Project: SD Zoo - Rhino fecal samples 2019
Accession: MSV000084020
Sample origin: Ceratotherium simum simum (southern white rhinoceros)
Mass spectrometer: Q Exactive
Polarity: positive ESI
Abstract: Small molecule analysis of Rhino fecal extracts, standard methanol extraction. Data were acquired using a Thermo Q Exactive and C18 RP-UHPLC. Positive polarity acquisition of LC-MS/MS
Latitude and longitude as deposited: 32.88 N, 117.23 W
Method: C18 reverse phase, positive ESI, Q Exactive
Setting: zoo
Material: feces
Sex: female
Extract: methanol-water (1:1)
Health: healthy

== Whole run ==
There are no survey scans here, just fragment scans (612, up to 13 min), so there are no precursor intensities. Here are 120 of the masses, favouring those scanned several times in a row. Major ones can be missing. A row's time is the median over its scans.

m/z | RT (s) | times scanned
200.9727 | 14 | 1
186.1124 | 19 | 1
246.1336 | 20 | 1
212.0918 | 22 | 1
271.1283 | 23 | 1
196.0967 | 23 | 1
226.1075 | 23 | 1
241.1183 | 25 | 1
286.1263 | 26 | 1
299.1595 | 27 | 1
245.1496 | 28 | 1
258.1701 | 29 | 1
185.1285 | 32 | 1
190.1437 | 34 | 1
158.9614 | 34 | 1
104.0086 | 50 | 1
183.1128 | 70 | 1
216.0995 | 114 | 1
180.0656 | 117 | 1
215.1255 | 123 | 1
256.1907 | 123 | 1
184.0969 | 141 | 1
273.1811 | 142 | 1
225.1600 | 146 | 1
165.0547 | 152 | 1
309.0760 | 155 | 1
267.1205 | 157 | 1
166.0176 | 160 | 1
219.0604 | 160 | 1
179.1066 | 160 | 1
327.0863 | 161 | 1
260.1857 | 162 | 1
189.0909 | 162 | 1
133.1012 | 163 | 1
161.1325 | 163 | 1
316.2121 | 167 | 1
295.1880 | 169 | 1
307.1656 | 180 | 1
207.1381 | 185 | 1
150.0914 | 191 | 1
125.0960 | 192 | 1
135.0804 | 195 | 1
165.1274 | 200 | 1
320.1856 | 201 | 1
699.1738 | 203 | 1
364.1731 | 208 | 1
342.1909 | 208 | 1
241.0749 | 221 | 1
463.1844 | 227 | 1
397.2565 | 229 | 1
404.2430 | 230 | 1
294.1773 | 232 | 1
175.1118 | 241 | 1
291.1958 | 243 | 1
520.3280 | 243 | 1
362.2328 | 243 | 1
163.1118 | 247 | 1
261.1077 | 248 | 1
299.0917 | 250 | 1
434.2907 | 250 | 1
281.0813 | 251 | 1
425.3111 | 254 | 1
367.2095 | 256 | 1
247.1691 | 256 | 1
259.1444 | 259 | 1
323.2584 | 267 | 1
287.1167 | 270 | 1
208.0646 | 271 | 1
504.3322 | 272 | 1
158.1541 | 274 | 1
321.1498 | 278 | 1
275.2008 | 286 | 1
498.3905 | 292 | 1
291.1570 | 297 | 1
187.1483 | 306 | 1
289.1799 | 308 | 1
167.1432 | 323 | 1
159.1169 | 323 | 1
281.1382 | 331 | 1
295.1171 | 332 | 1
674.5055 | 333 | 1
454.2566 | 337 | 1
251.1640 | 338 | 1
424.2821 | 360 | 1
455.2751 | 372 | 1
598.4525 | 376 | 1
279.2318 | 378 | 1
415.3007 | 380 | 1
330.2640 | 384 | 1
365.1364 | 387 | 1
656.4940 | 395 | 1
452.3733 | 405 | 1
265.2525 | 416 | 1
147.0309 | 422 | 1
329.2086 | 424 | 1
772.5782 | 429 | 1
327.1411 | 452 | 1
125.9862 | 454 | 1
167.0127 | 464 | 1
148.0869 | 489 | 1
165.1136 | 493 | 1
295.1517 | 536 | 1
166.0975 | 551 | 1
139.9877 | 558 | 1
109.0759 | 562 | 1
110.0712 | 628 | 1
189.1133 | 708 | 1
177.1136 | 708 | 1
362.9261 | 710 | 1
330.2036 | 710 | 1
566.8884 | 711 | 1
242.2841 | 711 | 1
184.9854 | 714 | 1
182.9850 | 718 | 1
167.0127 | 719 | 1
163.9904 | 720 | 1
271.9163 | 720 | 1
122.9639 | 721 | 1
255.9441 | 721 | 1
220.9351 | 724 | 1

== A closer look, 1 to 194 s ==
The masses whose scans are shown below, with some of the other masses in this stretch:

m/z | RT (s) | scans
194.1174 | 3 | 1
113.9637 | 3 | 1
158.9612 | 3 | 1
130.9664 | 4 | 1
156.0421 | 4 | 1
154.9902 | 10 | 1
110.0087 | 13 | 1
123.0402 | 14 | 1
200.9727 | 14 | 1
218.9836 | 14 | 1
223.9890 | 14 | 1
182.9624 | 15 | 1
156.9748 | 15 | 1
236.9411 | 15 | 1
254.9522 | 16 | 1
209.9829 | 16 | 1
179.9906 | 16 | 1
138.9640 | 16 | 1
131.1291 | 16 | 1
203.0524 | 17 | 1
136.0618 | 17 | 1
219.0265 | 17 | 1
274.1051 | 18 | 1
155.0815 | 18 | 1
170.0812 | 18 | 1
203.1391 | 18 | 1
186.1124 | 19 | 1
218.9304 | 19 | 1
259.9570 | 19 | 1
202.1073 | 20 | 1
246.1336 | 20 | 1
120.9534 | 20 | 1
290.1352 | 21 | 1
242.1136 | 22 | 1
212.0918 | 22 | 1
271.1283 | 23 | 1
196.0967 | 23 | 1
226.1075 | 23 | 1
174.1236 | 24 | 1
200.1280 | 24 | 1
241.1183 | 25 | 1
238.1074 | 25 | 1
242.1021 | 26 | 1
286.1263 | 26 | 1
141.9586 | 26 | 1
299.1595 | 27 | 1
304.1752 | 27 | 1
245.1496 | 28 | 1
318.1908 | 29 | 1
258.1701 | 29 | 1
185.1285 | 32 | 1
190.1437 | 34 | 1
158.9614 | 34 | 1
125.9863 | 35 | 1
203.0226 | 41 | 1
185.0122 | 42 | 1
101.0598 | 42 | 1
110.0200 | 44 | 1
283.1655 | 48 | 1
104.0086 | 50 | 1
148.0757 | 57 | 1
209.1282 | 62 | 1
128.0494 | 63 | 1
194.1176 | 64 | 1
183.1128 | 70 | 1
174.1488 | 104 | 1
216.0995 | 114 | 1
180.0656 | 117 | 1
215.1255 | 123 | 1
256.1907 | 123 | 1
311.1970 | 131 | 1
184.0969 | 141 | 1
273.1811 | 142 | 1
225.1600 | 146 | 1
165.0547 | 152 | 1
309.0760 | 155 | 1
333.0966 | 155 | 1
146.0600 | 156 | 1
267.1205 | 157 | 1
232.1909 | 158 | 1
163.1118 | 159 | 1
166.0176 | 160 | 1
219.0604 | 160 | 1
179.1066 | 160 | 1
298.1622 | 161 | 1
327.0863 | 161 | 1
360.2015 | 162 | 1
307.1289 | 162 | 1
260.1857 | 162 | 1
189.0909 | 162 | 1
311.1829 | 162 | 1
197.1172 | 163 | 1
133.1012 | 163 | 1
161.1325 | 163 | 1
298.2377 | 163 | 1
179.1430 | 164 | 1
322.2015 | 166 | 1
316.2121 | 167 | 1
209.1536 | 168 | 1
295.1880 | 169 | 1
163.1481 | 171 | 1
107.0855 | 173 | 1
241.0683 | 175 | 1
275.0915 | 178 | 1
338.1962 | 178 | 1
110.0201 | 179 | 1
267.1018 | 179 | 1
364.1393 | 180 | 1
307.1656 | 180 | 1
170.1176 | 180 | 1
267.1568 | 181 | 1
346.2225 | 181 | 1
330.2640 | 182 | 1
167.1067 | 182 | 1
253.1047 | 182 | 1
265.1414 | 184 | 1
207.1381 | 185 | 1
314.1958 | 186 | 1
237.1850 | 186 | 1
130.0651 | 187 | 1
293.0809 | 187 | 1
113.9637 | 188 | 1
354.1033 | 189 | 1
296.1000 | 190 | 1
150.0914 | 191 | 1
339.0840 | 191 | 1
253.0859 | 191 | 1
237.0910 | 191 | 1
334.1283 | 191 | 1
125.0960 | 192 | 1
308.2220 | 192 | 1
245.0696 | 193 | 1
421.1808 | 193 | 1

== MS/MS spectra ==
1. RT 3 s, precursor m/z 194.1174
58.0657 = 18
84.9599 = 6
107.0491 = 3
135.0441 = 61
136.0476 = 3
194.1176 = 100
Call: Tentatively (4-carboxyphenyl)methyl-trimethylazanium, C[N+](C)(C)Cc1ccc(C(=O)O)cc1 (C11H16NO2, [M]+). Estimated probability 0.57.
Annotated peaks: 58.0657: C3H8N+ (loss of C8H8O2) | 107.0491: C7H7O+ (loss of C4H9NO) | 135.0441: C8H7O2+ (loss of C3H9N) | 194.1176: C11H16NO2+ precursor
Possible structures for C11H16NO2 [M]+ (probability): 0.57 (4-carboxyphenyl)methyl-trimethylazanium, C[N+](C)(C)Cc1ccc(C(=O)O)cc1 | 0.06 (3-carboxyphenyl)methyl-trimethylazanium, C[N+](C)(C)Cc1cccc(C(=O)O)c1 | 0.37 not listed

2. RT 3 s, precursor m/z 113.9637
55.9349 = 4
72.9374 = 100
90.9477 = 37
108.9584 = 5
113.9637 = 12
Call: Reads as inorganic or metal-containing ion. Estimated probability 0.80.

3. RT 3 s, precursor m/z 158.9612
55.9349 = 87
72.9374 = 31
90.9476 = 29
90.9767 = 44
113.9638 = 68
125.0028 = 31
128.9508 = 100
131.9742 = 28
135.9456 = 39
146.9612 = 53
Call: Reads as inorganic or metal-containing ion. Estimated probability 0.80.

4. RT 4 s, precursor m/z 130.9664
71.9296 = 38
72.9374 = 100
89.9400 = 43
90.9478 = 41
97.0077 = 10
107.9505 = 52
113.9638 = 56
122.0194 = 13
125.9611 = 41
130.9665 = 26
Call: Reads as inorganic or metal-containing ion. Estimated probability 0.80.

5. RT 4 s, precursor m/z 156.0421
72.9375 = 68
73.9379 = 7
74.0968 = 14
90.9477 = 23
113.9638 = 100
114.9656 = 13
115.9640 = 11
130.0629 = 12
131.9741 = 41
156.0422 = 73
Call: Reads as inorganic or metal-containing ion. This scan alone may not settle the call. Estimated probability 0.78.

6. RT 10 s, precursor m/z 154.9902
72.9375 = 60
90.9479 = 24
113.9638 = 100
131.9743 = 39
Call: Reads as inorganic or metal-containing ion. Estimated probability 0.80.

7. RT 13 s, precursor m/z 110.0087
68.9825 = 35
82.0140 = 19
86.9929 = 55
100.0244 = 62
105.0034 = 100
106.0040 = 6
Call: Probably not a sample metabolite as such: magnesium adduct ion, MgC3H4NO2+. Estimated probability 0.96.

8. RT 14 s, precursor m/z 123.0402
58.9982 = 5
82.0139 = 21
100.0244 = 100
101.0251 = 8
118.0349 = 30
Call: Probably not a sample metabolite as such: magnesium adduct ion, MgC4H7N2O+. Estimated probability 0.89.

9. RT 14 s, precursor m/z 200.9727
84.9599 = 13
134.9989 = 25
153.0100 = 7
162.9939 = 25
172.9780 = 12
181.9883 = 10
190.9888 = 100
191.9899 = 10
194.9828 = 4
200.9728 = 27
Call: Probably not a sample metabolite as such: magnesium adduct ion, MgC8H3NO2S+. Estimated probability 0.62.

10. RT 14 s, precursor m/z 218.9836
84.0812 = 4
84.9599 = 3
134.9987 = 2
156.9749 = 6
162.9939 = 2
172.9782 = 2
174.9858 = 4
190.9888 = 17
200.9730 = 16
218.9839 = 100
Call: Best ion formula, uncertain: C7H4N2NaO3S+. The call may need more than this one scan. Estimated probability 0.69.
Annotated peaks: 134.9987: C4H4N2NaS+ (loss of C3O3) | 162.9939: C5H4N2NaOS+ (loss of C2O2) | 190.9888: C6H4N2NaO2S+ (loss of CO) | 218.9839: C7H4N2NaO3S+ precursor

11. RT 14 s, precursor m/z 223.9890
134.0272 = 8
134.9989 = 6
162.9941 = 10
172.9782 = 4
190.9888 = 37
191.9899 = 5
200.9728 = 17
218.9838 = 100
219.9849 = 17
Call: Reads as metal adduct ion. Estimated probability 0.58.

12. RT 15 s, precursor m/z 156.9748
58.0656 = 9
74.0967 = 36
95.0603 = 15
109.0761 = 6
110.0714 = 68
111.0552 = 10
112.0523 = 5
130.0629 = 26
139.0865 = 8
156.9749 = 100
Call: Formula: undetermined. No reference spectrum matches.

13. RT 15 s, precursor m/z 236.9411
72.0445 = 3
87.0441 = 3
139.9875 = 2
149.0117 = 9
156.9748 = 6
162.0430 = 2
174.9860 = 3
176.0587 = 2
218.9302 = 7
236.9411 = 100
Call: Reads as inorganic or metal-containing ion. This scan alone may not settle the call. Estimated probability 0.78.

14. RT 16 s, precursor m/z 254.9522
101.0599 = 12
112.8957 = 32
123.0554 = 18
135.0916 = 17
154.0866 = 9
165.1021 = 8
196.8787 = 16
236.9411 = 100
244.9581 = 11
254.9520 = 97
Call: Reads as inorganic or metal-containing ion. This scan alone may not settle the call. Estimated probability 0.78.

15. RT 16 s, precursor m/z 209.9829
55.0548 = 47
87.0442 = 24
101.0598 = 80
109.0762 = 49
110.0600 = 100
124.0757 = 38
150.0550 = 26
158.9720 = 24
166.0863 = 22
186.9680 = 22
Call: Formula: undetermined. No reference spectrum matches.

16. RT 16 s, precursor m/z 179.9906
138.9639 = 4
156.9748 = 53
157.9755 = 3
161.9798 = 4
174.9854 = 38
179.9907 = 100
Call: Reads as inorganic or metal-containing ion. Estimated probability 0.80.

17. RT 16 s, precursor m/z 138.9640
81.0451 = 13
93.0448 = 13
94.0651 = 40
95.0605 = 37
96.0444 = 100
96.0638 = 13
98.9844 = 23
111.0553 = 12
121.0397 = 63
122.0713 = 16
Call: Formula: undetermined. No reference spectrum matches.

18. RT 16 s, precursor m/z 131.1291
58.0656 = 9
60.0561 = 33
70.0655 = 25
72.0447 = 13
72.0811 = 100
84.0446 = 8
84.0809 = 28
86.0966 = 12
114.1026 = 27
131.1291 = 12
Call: Likely Agmatine, N=C(N)NCCCCN (C5H14N4, [M+H]+). Estimated probability 0.86.
Annotated peaks: 58.0656: C3H8N+ (loss of C2H7N3) | 70.0655: C4H8N+ (loss of CH7N3) | 72.0811: C4H10N+ (*CCCCN) | 114.1026: C5H12N3+ (loss of NH3) | 131.1291: C5H15N4+ precursor
Possible structures for C5H14N4 [M+H]+ (probability): 0.86 Agmatine, N=C(N)NCCCCN | 0.14 not listed

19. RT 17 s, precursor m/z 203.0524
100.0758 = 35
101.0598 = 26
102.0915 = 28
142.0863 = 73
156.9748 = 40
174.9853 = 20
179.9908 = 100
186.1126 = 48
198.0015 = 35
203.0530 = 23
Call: Low-mass fragments fit 101.0598 C5H9O2+. Formula: undetermined. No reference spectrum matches.

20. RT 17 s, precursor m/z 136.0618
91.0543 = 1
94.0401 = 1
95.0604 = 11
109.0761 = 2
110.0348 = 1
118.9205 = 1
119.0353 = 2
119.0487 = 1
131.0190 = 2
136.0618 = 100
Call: The ion is C5H6N5+.

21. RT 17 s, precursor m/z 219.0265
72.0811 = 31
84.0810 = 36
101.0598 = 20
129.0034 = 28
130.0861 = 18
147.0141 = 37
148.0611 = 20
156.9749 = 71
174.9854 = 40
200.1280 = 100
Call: Formula: undetermined. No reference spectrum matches.

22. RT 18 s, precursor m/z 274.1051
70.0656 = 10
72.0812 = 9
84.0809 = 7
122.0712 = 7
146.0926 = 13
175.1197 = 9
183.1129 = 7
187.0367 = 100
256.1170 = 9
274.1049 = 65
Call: Best ion formula, uncertain: C10H21KNO5+. Another ion of the same compound would help confirm this. Estimated probability 0.61.
Annotated peaks: 70.0656: C4H8N+ | 72.0812: C4H10N+ | 84.0809: C5H10N+ (loss of C5H11KO5) | 187.0367: C6H12KO4+ (loss of C4H9NO) | 274.1049: C10H21KNO5+ precursor

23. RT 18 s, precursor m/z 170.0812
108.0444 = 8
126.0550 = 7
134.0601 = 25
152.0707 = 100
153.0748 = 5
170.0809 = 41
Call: Likely pyridoxine, Cc1ncc(CO)c(CO)c1O (C8H11NO3, [M+H]+). Estimated probability 0.80.
Annotated peaks: 108.0444: C6H6NO+ (loss of C2H6O2) | 126.0550: C6H8NO2+ (loss of C2H4O) | 134.0601: C8H8NO+ (loss of 2 H2O) | 152.0707: C8H10NO2+ (loss of H2O) | 170.0809: C8H12NO3+ precursor
Possible structures for C8H11NO3 [M+H]+ (probability): 0.80 pyridoxine, Cc1ncc(CO)c(CO)c1O | 0.20 not listed

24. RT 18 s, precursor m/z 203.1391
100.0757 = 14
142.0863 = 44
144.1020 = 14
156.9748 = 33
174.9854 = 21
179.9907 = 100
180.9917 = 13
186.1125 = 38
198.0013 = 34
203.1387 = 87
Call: Best ion formula, uncertain: C9H19N2O3+.

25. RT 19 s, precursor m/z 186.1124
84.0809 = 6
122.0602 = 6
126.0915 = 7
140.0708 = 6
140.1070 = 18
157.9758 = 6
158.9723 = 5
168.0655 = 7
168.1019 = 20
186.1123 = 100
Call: C9H16NO3+; most likely C9H15NO3 as [M+H]+. No structure assigned. Estimated probability 0.80.
Annotated peaks: 84.0809: C5H10N+ (loss of C4H6O3) | 122.0602: C7H8NO+ | 126.0915: C7H12NO+ (loss of C2H4O2) | 140.0708: C7H10NO2+ (loss of C2H6O) | 140.1070: C8H14NO+ (loss of CH2O2) | 168.1019: C9H14NO2+ (loss of H2O) | 186.1123: C9H16NO3+ precursor

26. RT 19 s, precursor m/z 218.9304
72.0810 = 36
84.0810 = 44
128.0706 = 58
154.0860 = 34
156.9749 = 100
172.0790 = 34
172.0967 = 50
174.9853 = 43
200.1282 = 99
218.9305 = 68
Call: Formula: undetermined. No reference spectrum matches.

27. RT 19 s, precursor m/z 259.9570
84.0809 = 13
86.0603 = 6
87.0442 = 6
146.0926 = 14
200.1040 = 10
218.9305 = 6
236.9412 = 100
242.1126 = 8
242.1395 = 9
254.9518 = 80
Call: Formula: undetermined. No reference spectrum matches.

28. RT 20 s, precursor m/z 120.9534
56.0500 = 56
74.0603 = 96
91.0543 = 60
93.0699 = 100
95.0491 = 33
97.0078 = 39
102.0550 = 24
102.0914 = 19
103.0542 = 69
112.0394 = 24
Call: Formula: undetermined. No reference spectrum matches.

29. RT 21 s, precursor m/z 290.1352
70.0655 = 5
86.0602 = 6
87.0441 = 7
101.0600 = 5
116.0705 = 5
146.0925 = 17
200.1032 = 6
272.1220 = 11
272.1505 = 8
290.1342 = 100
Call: Low-mass fragments fit 146.0925 C5H12N3O2+, 116.0705 C5H10NO2+, 101.0600 C5H9O2+, 87.0441 C4H7O2+, 86.0602 C4H8NO+, 70.0655 C4H8N+. Formula: undetermined. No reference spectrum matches.

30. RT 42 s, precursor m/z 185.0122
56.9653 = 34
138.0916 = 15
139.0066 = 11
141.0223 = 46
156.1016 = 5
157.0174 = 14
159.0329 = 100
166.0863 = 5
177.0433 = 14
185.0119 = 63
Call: Probably not a sample metabolite as such: calcium adduct ion, CaC6H9O4+. Estimated probability 0.71.

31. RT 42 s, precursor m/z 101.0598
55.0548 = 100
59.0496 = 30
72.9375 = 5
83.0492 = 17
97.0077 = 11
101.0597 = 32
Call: Tentatively 5-valerolactone, O=C1CCCCO1 (C5H8O2, [M+H]+). Estimated probability 0.64.
Annotated peaks: 55.0548: C4H7+ (loss of CH2O2) | 59.0496: C3H7O+ (loss of C2H2O) | 83.0492: C5H7O+ (loss of H2O) | 101.0597: C5H9O2+ precursor
Possible structures for C5H8O2 [M+H]+ (probability): 0.64 5-valerolactone, O=C1CCCCO1 | 0.05 Gamma-Valerolactone, CC1CCC(=O)O1 | 0.31 not listed

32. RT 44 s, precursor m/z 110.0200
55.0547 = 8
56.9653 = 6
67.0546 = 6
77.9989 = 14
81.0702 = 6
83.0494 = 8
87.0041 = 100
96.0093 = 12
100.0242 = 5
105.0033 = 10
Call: Reads as inorganic or metal-containing ion. This scan alone may not settle the call. Estimated probability 0.89.

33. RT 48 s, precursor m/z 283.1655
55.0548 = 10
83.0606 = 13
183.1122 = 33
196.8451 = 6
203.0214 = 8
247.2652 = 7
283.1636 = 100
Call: Low-mass fragments fit 83.0606 C4H7N2+, 55.0548 C4H7+. Formula: undetermined. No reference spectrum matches.

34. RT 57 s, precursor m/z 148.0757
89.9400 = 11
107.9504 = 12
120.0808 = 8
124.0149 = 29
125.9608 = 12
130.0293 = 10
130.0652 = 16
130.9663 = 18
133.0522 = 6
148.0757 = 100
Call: C9H10NO+; most likely C9H9NO as [M+H]+. No structure assigned.

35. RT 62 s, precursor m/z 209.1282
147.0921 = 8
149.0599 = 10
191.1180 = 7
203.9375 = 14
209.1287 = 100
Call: The ion is C11H17N2O2+. This scan alone may not settle the call. Estimated probability 0.91.
Annotated peaks: 147.0921: C9H11N2+ (loss of C2H6O2) | 149.0599: C9H9O2+ (loss of C2H8N2) | 191.1180: C11H15N2O+ (loss of H2O) | 209.1287: C11H17N2O2+ precursor

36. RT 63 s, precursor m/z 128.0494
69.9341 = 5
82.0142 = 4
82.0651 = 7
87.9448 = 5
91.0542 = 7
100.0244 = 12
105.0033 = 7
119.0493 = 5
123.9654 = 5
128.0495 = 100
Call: Best ion formula, uncertain: C9H6N+. Another ion of the same compound would help confirm this.

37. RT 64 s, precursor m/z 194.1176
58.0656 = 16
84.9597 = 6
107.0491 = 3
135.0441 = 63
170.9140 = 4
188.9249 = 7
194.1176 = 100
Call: Tentatively (4-carboxyphenyl)methyl-trimethylazanium, C[N+](C)(C)Cc1ccc(C(=O)O)cc1 (C11H16NO2, [M]+). Estimated probability 0.56.
Annotated peaks: 58.0656: C3H8N+ (loss of C8H8O2) | 107.0491: C7H7O+ (loss of C4H9NO) | 135.0441: C8H7O2+ (loss of C3H9N) | 194.1176: C11H16NO2+ precursor
Possible structures for C11H16NO2 [M]+ (probability): 0.56 (4-carboxyphenyl)methyl-trimethylazanium, C[N+](C)(C)Cc1ccc(C(=O)O)cc1 | 0.06 (3-carboxyphenyl)methyl-trimethylazanium, C[N+](C)(C)Cc1cccc(C(=O)O)c1 | 0.38 not listed

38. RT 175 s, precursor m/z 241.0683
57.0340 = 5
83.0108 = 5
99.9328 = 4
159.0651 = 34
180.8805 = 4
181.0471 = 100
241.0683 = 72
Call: Likely triacetin, CC(=O)OCC(COC(C)=O)OC(C)=O (C9H14O6, [M+Na]+). Estimated probability 0.90.
Annotated peaks: 57.0340: C3H5O+ (loss of C6H9NaO5) | 83.0108: C2H4NaO2+ (loss of C7H10O4) | 159.0651: C7H11O4+ (loss of C2H3NaO2) | 181.0471: C7H10NaO4+ (loss of C2H4O2) | 241.0683: C9H14NaO6+ precursor
Possible structures for C9H14O6 [M+Na]+ (probability): 0.90 triacetin, CC(=O)OCC(COC(C)=O)OC(C)=O | 0.10 not listed

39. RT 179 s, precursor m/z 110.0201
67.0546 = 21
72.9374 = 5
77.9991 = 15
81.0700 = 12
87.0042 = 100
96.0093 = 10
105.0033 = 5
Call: Formula: undetermined. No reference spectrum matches.

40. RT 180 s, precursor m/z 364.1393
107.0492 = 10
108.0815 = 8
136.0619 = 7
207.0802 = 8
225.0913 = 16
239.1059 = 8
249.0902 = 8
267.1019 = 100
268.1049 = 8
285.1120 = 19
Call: C18H22NO7+; most likely C18H18O7 as [M+NH4]+. No structure assigned. This scan alone may not settle the call. Estimated probability 0.88.
Annotated peaks: 107.0492: C7H7O+ | 207.0802: C15H11O+ | 225.0913: C15H13O2+ (loss of C3H9NO5) | 239.1059: C16H15O2+ (loss of C2H7NO5) | 267.1019: C17H15O3+ | 285.1120: C17H17O4+ (loss of CH5NO3)
Possible structures for C18H18O7 [M+NH4]+ (probability): 0.10 Inumakilactone B, C=CC1OC(=O)C=C2C3(C)C4OC4C(O)C4(C)C(=O)OC(C43)C3OC213 | 0.03 Icacenone, O=C1CC2C(CC3OC(=O)C4C3C23COC4(O)C(O)C3)c2occc21 | 0.03 O=C(O)CCCC1=C(CCCC(=O)O)C(=O)c2c(O)cccc2C1=O | 0.84 not listed

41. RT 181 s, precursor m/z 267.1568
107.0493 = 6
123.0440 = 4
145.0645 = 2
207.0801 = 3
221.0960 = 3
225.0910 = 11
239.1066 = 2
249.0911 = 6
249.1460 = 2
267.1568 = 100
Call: The ion is C13H24NaO4+. Another ion of the same compound would help confirm this.

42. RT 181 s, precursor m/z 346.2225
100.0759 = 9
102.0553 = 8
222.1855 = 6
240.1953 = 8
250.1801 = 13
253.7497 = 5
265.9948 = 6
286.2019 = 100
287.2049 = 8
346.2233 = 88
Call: C17H32NO6+; most likely C17H31NO6 as [M+H]+. No structure assigned. Estimated probability 0.74.
Annotated peaks: 100.0759: C5H10NO+ | 102.0553: C4H8NO2+ | 222.1855: C14H24NO+ (loss of C3H8O5) | 240.1953: C14H26NO2+ (loss of C3H6O4) | 250.1801: C15H24NO2+ | 286.2019: C15H28NO4+ (loss of C2H4O2) | 346.2233: C17H32NO6+ precursor

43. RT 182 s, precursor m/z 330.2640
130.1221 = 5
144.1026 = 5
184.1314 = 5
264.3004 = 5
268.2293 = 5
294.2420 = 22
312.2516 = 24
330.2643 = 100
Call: The ion is C18H36NO4+. This scan alone may not settle the call.

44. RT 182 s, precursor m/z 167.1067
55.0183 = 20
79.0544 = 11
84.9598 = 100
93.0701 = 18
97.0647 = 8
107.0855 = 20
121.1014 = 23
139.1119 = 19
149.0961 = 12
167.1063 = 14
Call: The ion is C10H15O2+. Estimated probability 0.99.
Annotated peaks: 55.0183: C3H3O+ (loss of C7H12O) | 79.0544: C6H7+ (loss of C4H8O2) | 93.0701: C7H9+ (loss of C3H6O2) | 97.0647: C6H9O+ (loss of C4H6O) | 107.0855: C8H11+ (loss of C2H4O2) | 121.1014: C9H13+ (loss of CH2O2) | 139.1119: C9H15O+ (loss of CO) | 149.0961: C10H13O+ (loss of H2O) | 167.1063: C10H15O2+ precursor

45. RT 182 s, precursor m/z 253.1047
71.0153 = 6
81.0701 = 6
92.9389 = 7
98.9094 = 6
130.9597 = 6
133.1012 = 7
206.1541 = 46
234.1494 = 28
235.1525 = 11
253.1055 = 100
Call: Low-mass fragments fit 81.0701 C6H9+. Formula: undetermined. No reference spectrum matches.

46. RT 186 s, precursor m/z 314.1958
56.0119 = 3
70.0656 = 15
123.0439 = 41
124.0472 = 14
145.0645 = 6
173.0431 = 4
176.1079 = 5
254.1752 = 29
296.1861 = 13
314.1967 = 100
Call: Best ion formula, uncertain: C16H28NO5+. This scan alone may not settle the call. Estimated probability 0.79.
Annotated peaks: 70.0656: C4H8N+ | 123.0439: C7H7O2+ (loss of C9H21NO3) | 145.0645: C10H9O+ | 254.1752: C14H24NO3+ (loss of C2H4O2) | 296.1861: C16H26NO4+ (loss of H2O) | 314.1967: C16H28NO5+ precursor

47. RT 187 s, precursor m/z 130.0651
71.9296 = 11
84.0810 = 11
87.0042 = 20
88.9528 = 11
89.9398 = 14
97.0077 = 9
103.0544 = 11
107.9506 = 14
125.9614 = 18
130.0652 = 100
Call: Best ion formula, uncertain: C9H8N+.

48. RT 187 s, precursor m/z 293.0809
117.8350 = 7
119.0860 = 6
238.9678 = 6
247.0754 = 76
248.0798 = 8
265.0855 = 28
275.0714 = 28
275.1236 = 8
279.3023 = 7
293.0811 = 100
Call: The ion is C18H13O4+. This scan alone may not settle the call. Estimated probability 0.92.
Annotated peaks: 247.0754: C17H11O2+ (loss of CH2O2) | 265.0855: C17H13O3+ (loss of CO) | 275.0714: C18H11O3+ (loss of H2O) | 293.0811: C18H13O4+ precursor
Possible structures for C18H12O4 [M+H]+ (probability): 0.08 Tanshinol A, Cc1coc2c1C(=O)C(=O)c1c-2ccc2c(CO)cccc12 | 0.07 Polyporic acid, O=C1C(O)=C(c2ccccc2)C(=O)C(O)=C1c1ccccc1 | 0.03 O=c1cc2c(c(-c3ccc(O)cc3)o1)C1=CC=CC=CC1O2 | 0.82 not listed

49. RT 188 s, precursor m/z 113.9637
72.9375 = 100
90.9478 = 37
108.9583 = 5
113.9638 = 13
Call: Probably not a sample metabolite as such: iron adduct ion, FeC2H4NO+. Estimated probability 0.97.

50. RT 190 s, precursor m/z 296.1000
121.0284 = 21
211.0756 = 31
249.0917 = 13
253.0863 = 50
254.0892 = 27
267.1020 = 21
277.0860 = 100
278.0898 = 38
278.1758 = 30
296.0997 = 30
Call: Best ion formula, uncertain: C18H15O4+. The selected precursor is its M+1 isotope peak. Estimated probability 0.90.

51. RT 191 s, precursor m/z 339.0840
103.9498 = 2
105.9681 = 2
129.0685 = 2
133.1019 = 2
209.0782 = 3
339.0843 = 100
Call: Best ion formula, uncertain: C17H16NaO6+.

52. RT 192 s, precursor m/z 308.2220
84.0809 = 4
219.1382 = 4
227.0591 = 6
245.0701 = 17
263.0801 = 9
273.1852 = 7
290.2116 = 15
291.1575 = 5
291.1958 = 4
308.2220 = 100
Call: Best ion formula, uncertain: C18H30NO3+. Estimated probability 0.74.
Annotated peaks: 84.0809: C5H10N+ | 219.1382: C14H19O2+ (loss of C4H11NO) | 273.1852: C18H25O2+ (loss of H2O + NH3) | 290.2116: C18H28NO2+ (loss of H2O) | 291.1958: C18H27O3+ (loss of NH3) | 308.2220: C18H30NO3+ precursor

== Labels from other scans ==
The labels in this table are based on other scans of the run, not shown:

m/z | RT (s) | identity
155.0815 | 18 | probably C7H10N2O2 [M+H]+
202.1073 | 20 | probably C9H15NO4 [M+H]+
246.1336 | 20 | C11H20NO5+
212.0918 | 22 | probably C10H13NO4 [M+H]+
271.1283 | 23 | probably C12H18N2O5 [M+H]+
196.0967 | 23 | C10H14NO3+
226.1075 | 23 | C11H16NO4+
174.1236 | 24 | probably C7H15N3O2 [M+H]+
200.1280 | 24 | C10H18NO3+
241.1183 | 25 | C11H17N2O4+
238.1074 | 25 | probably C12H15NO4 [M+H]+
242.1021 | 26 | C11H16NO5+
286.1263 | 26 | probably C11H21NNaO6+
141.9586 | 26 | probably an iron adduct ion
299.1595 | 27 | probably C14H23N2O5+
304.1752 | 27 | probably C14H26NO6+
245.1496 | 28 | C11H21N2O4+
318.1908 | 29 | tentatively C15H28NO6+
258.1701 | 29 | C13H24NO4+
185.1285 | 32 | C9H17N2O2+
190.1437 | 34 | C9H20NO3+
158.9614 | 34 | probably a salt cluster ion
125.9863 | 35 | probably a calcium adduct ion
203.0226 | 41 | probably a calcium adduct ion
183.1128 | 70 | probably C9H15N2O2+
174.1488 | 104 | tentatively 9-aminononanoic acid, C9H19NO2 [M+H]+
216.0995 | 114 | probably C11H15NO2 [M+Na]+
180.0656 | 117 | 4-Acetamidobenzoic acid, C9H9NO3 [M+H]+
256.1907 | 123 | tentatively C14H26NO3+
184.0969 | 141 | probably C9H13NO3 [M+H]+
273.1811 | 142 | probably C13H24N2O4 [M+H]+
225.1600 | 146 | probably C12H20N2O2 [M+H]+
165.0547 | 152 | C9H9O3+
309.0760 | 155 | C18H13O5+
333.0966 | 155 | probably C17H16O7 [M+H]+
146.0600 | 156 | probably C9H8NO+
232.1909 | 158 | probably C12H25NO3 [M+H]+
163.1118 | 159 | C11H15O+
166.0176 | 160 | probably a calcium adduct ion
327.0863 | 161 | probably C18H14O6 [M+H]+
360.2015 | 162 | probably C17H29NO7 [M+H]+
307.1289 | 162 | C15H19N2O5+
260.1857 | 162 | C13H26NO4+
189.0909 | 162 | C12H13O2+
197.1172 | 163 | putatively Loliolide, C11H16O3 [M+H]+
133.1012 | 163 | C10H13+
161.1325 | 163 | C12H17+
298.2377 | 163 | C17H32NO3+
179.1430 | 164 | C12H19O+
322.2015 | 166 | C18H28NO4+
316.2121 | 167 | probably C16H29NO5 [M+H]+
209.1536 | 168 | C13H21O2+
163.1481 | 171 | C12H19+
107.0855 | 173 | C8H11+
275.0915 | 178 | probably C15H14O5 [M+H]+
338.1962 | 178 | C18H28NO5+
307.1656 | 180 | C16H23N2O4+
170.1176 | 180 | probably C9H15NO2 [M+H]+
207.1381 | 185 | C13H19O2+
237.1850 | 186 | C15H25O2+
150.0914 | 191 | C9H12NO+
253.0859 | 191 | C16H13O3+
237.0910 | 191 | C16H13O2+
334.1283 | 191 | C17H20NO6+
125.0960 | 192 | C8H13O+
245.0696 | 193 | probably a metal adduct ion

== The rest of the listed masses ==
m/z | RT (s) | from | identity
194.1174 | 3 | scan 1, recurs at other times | tentatively (4-carboxyphenyl)methyl-trimethylazanium, C11H16NO2 [M]+, usually a lab contaminant (perhaps background, or a peak's tail)
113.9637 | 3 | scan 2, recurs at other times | probably an inorganic or metal-containing ion (perhaps background, or a peak's tail)
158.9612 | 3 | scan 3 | probably an inorganic or metal-containing ion
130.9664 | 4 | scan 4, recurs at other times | probably an inorganic or metal-containing ion (perhaps background, or a peak's tail)
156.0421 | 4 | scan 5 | probably an inorganic or metal-containing ion
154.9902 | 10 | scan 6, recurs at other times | probably an inorganic or metal-containing ion (perhaps background, or a peak's tail)
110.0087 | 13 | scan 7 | probably a magnesium adduct ion
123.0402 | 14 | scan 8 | probably a magnesium adduct ion
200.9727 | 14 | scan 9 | probably a magnesium adduct ion
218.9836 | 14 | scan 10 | tentatively C7H4N2NaO3S+
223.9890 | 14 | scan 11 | probably a metal adduct ion
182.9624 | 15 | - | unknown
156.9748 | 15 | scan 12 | unknown
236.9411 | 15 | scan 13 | probably an inorganic or metal-containing ion
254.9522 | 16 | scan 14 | probably an inorganic or metal-containing ion
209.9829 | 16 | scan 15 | unknown
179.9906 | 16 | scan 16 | probably an inorganic or metal-containing ion
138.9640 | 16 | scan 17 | unknown
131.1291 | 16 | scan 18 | likely Agmatine, C5H14N4 [M+H]+
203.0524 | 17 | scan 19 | unknown
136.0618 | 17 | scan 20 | probably C5H6N5+
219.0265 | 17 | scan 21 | unknown
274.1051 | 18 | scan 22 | tentatively C10H21KNO5+
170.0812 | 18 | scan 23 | likely pyridoxine, C8H11NO3 [M+H]+
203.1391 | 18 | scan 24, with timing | probably [M+NH4]+ of the molecule that gives 186.1124 (C9H15NO3)
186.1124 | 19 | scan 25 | probably C9H15NO3 [M+H]+
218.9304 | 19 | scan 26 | unknown
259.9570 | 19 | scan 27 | unknown
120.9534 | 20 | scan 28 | unknown
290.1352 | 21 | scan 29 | unknown
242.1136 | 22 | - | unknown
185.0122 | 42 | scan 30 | probably a calcium adduct ion
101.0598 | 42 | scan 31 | tentatively 5-valerolactone, C5H8O2 [M+H]+
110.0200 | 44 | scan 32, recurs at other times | probably an inorganic or metal-containing ion (perhaps background, or a peak's tail)
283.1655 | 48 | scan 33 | unknown
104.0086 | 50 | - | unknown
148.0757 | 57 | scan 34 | probably C9H9NO [M+H]+
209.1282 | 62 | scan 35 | probably C11H17N2O2+
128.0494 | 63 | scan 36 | tentatively C9H6N+
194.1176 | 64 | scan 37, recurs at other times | tentatively (4-carboxyphenyl)methyl-trimethylazanium, C11H16NO2 [M]+, usually a lab contaminant (perhaps background, or a peak's tail)
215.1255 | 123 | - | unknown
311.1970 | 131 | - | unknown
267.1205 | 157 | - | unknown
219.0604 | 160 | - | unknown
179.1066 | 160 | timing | probably [M+H-H2O]+ of the molecule that gives 197.1172 (putatively Loliolide)
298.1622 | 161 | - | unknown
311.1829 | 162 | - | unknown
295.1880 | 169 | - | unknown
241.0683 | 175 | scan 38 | likely triacetin, C9H14O6 [M+Na]+
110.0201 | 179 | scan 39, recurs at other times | unknown (perhaps background, or a peak's tail)
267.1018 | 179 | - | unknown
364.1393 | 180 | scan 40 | probably C18H18O7 [M+NH4]+
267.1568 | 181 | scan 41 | probably C13H24NaO4+
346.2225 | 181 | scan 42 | probably C17H31NO6 [M+H]+
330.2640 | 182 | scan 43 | probably C18H36NO4+
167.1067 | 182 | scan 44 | C10H15O2+
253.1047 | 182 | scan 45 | unknown
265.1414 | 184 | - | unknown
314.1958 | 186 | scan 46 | tentatively C16H28NO5+
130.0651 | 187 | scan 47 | tentatively C9H8N+
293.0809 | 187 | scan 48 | probably C18H13O4+
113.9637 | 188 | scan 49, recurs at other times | probably an iron adduct ion (perhaps background, or a peak's tail)
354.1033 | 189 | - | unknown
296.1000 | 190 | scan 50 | perhaps an isotope peak of C18H15O4+
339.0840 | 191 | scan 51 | tentatively C17H16NaO6+
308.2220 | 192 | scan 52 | tentatively C18H30NO3+
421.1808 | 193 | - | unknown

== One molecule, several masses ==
- At 19 s, 2 masses probably come from one molecule, C9H15NO3: 186.1124 [M+H]+ and 203.1391 [M+NH4]+.
- At 163 s, 2 masses probably come from one molecule, putatively Loliolide (C11H16O3): 197.1172 [M+H]+ and 179.1066 [M+H-H2O]+.